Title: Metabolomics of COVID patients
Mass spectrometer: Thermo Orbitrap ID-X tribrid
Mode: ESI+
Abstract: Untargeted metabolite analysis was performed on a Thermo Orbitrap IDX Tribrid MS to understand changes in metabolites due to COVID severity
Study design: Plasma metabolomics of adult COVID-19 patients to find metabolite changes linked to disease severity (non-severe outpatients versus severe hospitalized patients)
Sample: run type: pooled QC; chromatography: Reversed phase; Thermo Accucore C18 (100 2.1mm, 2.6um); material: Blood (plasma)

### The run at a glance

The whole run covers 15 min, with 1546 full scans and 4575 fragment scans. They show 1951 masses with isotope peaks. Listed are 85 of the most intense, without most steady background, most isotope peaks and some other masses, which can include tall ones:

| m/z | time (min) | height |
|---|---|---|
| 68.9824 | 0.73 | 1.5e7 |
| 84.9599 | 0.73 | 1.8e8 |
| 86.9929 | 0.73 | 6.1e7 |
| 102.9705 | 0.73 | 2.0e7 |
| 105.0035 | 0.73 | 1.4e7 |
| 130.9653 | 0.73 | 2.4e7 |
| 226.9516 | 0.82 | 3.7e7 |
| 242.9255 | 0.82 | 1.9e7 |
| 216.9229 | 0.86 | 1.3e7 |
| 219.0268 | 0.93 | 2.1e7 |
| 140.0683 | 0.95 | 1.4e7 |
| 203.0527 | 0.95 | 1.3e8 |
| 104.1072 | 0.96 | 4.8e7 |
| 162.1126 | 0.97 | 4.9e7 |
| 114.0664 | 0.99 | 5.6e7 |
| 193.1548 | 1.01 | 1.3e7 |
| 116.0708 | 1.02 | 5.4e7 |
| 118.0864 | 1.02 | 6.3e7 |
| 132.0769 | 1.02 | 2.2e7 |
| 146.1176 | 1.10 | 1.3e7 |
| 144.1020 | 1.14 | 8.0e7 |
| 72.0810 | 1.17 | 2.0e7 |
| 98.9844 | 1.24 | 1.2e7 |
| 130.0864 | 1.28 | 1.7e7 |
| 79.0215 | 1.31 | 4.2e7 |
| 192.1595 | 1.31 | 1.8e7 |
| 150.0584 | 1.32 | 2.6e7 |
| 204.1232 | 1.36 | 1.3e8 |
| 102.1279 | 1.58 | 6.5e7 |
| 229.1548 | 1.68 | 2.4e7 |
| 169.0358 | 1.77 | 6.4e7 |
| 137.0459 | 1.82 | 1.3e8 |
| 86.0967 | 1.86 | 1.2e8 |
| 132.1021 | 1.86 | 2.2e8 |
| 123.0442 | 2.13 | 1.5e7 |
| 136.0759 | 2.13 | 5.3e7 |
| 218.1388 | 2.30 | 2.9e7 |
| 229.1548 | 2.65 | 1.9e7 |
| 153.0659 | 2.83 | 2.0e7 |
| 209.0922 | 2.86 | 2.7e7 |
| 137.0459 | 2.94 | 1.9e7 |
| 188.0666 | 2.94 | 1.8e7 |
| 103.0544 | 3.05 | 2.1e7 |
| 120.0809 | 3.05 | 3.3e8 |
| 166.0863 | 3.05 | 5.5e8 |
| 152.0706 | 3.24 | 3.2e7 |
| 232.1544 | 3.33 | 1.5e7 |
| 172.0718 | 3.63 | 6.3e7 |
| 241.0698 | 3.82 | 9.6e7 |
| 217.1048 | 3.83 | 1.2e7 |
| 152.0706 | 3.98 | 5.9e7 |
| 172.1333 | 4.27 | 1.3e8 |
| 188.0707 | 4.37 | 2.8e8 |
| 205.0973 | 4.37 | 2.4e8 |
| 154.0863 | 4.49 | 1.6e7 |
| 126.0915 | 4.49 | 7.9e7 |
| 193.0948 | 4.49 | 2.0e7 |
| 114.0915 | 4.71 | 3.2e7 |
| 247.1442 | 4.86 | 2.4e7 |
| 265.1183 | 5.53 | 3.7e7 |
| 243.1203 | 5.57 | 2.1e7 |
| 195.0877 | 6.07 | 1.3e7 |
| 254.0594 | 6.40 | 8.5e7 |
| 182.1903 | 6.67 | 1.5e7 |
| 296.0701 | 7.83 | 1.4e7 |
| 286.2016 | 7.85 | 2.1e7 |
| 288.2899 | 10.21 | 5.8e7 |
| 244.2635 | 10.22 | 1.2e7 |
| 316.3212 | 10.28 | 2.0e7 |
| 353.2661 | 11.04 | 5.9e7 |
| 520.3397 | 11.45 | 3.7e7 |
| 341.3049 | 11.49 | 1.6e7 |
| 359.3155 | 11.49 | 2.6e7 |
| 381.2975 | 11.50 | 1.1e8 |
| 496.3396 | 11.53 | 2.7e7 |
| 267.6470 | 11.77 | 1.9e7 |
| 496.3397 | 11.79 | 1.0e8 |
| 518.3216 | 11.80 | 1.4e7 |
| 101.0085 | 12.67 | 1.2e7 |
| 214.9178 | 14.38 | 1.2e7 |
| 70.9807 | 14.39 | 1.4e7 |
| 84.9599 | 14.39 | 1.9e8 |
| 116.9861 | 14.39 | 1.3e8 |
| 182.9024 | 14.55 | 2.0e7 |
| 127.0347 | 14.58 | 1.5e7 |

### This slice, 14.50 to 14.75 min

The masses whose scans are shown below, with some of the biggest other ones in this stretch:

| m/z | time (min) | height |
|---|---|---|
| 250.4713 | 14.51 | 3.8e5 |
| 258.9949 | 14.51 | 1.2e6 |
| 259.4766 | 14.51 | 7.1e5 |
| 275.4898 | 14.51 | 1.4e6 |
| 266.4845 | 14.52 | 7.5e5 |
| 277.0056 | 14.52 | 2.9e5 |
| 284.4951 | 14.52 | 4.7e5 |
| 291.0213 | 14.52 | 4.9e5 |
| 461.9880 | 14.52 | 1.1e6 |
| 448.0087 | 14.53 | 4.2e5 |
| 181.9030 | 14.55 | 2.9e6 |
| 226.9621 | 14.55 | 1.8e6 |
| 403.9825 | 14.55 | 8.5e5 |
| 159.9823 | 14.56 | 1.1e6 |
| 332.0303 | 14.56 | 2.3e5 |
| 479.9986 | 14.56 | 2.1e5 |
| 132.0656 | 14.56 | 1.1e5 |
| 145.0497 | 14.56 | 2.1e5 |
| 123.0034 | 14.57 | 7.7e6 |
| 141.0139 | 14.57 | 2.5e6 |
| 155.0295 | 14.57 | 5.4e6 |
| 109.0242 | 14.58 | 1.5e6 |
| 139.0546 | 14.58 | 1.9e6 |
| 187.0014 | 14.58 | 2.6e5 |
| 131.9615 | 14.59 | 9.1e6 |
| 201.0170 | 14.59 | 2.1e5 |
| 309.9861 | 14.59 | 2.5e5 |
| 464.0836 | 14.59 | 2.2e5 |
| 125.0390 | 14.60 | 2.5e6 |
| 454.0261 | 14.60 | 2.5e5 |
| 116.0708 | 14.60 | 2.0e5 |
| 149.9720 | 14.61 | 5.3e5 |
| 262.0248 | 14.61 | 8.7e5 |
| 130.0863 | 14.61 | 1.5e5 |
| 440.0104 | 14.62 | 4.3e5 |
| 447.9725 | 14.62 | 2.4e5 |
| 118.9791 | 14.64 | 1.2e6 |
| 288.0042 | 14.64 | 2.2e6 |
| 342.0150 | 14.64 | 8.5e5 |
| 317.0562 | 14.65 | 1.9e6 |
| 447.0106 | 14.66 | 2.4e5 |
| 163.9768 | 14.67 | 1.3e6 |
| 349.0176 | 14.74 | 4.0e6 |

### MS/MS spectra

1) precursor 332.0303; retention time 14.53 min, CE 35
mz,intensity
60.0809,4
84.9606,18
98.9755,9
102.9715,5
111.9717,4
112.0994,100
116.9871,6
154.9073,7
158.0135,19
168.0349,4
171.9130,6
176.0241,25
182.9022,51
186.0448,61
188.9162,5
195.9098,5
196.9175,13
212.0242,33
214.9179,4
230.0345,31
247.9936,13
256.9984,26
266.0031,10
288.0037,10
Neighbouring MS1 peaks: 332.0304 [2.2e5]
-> Probably not a sample metabolite as such: iron adduct ion, FeC7H19N3O6Cl+.

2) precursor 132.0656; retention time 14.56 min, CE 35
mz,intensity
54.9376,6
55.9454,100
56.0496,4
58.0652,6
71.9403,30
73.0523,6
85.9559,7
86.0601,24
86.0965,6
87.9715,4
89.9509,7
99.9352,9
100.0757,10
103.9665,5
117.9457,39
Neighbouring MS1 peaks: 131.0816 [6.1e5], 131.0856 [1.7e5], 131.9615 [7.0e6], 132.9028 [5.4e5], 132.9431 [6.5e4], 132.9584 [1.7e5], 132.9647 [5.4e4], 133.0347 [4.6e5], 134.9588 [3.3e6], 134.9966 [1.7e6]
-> Ion formula probably C5H10NO3+. Possibly formed in the source. Some main peaks are unassigned, so the spectrum may be mixed. The spectrum may be mixed.

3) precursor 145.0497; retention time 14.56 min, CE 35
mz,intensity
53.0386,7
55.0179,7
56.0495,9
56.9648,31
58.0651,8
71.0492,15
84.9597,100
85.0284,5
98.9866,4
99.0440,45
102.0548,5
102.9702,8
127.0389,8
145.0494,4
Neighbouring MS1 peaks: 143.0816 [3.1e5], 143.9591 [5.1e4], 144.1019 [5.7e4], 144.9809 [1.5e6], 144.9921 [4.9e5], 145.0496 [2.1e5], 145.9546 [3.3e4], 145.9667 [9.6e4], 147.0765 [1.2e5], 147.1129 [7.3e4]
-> The ion is C6H9O4+. Some main peaks are unassigned, so the spectrum may be mixed. The spectrum may be mixed.

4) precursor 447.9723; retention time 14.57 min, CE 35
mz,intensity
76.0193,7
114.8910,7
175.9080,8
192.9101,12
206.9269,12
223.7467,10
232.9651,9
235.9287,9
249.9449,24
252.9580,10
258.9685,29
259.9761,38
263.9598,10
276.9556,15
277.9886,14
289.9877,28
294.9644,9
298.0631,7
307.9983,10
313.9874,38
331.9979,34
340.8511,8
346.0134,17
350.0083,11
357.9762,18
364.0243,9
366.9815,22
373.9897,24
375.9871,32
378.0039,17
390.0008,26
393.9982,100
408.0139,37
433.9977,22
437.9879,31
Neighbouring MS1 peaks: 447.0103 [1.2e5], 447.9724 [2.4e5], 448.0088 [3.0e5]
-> Reads as inorganic or metal-containing ion. This scan alone may not settle the call. The spectrum may be mixed.

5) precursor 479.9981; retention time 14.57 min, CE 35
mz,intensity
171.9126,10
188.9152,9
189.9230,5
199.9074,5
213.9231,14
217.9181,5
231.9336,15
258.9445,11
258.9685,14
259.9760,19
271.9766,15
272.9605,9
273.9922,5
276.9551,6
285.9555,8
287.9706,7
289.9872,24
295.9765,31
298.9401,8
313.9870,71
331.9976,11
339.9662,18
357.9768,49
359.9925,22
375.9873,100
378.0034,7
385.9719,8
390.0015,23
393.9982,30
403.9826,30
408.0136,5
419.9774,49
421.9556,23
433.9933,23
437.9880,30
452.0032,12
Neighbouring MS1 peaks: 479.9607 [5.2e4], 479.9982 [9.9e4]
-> Reads as inorganic or metal-containing ion.

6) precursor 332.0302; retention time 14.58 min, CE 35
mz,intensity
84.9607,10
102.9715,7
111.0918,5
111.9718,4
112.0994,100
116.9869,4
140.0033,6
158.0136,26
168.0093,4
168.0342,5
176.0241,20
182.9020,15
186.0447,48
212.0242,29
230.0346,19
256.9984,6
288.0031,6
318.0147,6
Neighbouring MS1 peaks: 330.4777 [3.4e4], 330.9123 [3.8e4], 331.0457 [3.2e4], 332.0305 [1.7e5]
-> Probably not a sample metabolite as such: iron adduct ion, FeC7H19N3O6Cl+.

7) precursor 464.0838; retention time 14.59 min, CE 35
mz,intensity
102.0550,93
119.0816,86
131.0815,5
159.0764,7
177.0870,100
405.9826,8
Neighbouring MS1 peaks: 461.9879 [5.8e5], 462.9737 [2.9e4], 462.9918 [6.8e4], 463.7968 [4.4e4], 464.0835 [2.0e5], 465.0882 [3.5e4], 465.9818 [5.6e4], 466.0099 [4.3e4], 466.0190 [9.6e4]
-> By mass alone: 159.0764 C6H11N2O3+, 119.0816 C4H11N2O2+, 102.0550 C4H8NO2+.

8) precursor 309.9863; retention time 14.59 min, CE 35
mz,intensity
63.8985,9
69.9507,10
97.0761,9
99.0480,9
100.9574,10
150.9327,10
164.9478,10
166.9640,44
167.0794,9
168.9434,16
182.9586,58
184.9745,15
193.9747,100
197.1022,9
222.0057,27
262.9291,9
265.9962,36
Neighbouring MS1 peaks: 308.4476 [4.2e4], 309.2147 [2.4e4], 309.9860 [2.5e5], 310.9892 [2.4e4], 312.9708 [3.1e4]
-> Reads as inorganic or metal-containing ion.

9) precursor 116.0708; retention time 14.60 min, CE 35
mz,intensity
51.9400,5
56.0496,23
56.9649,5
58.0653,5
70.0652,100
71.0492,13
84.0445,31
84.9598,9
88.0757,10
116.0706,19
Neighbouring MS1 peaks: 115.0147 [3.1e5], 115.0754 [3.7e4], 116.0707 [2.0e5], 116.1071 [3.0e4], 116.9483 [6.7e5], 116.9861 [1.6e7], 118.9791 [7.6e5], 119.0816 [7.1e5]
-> The ion is C5H10NO2+. Class: Carboxylic acids and derivatives.
Peak assignments: 116.0706: C5H10NO2+ precursor; 88.0757: C4H10NO+; 84.0445: C4H6NO+; 71.0492: C4H7O+; 70.0652: C4H8N+; 58.0653: C3H8N+; 56.0496: C3H6N+

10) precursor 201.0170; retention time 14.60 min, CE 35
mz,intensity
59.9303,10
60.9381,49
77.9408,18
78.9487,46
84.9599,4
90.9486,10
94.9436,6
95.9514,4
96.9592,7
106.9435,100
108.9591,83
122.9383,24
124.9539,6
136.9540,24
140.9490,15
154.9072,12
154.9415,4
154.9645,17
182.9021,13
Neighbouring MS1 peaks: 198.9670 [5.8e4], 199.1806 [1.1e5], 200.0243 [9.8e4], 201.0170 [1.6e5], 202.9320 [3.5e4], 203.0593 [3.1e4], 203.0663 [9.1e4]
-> Reads as inorganic or metal-containing ion.

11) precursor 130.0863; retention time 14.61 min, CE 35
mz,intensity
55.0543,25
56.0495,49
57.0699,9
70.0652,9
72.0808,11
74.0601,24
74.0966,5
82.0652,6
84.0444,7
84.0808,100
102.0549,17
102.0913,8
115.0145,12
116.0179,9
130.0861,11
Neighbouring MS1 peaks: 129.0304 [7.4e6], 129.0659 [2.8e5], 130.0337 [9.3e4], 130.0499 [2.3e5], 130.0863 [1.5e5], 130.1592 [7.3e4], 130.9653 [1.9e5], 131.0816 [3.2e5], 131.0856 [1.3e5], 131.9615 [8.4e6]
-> The ion is C6H12NO2+.
Peak assignments: 130.0861: C6H12NO2+ precursor; 102.0913: C5H12NO+; 102.0549: C4H8NO2+; 84.0808: C5H10N+; 84.0444: C4H6NO+; 82.0652: C5H8N+; 74.0966: C4H12N+; 74.0601: C3H8NO+; 72.0808: C4H10N+; 70.0652: C4H8N+; 57.0699: C4H9+; 56.0495: C3H6N+; 55.0543: C4H7+

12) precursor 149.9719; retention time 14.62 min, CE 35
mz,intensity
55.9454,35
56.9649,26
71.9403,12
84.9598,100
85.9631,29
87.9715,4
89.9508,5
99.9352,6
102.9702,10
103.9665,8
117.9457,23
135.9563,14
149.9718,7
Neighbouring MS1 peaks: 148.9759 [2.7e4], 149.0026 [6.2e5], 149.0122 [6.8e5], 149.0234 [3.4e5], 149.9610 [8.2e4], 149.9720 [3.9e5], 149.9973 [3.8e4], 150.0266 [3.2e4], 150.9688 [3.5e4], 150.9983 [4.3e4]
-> Reads as inorganic or metal-containing ion.

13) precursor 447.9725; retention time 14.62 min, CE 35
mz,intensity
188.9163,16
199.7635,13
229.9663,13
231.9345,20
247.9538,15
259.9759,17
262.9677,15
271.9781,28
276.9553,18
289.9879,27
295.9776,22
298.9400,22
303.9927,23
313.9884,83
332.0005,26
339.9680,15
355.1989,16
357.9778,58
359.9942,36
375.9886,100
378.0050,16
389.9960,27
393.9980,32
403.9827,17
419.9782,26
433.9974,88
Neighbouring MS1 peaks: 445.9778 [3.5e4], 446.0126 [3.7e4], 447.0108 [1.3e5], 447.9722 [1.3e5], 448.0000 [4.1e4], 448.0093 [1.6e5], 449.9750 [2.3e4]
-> Reads as inorganic or metal-containing ion. The spectrum may be mixed.

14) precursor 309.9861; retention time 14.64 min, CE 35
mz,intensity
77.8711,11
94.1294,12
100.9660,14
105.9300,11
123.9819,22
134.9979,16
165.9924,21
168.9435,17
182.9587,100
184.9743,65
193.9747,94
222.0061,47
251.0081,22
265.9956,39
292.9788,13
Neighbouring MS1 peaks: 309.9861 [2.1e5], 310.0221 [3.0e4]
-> Reads as inorganic or metal-containing ion.

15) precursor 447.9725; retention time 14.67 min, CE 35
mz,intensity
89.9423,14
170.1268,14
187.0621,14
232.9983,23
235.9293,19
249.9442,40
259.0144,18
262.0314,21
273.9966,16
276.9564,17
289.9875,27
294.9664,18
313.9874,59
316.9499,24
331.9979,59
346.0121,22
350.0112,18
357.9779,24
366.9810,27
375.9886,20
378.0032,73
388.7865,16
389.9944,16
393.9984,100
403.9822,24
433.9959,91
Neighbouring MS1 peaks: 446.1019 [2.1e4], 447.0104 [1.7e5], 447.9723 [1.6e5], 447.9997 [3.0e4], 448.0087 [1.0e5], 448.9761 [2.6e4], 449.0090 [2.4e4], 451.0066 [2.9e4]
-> Reads as inorganic or metal-containing ion. This scan alone may not settle the call.

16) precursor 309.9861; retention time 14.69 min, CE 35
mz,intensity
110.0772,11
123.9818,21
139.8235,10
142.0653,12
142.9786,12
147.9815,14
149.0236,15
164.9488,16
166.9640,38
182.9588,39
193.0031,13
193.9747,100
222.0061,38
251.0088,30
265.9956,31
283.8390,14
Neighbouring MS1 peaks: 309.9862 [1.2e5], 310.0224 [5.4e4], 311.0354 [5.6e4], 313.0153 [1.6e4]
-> Losses from the precursor: CO2 to 265.9956. Ranked ion formulas (unconfirmed): C6H11NNaO8P2+, score 0.23.

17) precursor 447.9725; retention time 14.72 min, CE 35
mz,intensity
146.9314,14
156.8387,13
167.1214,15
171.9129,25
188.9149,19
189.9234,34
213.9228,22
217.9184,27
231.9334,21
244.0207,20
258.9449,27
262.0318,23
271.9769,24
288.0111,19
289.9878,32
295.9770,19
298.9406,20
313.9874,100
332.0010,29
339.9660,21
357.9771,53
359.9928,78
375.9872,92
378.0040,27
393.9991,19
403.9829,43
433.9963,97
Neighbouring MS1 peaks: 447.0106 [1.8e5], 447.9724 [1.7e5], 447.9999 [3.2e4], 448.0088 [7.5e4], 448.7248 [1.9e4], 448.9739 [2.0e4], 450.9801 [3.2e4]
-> Reads as inorganic or metal-containing ion.

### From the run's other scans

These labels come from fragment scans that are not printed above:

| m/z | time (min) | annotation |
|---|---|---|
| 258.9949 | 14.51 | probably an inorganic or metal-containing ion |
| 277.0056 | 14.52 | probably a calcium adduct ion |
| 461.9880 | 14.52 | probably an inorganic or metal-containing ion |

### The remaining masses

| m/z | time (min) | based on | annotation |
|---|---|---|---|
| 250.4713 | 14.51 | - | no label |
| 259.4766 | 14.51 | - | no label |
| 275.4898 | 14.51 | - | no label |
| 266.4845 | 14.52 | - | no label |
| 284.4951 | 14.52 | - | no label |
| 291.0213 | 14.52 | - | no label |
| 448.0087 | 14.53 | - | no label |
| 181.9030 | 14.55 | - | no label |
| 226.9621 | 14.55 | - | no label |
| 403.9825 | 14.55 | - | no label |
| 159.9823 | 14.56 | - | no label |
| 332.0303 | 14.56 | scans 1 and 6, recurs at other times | probably an iron adduct ion (perhaps background, or a peak's tail) |
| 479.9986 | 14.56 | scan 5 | probably an inorganic or metal-containing ion |
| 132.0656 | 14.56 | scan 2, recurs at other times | tentatively C5H10NO3+ (the spectrum may be mixed) (perhaps background, or a peak's tail) |
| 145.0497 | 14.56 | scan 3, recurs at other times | probably C6H9O4+ (the spectrum may be mixed) (perhaps background, or a peak's tail) |
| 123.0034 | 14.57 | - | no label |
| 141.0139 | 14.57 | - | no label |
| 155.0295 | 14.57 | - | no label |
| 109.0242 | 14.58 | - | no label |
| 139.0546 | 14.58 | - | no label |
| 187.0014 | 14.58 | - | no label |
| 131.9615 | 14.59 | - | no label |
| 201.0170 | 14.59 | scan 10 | probably an inorganic or metal-containing ion |
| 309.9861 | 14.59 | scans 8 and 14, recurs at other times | probably an inorganic or metal-containing ion (perhaps background, or a peak's tail) |
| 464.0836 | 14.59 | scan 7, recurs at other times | no label (perhaps background, or a peak's tail) |
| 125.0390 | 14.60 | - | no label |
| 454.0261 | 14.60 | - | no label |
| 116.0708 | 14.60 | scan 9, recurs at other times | C5H10NO2+ (perhaps background, or a peak's tail) |
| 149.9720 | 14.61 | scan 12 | probably an inorganic or metal-containing ion |
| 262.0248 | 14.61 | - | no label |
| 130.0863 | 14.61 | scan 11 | C6H12NO2+ |
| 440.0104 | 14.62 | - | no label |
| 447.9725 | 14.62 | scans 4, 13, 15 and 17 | probably an inorganic or metal-containing ion |
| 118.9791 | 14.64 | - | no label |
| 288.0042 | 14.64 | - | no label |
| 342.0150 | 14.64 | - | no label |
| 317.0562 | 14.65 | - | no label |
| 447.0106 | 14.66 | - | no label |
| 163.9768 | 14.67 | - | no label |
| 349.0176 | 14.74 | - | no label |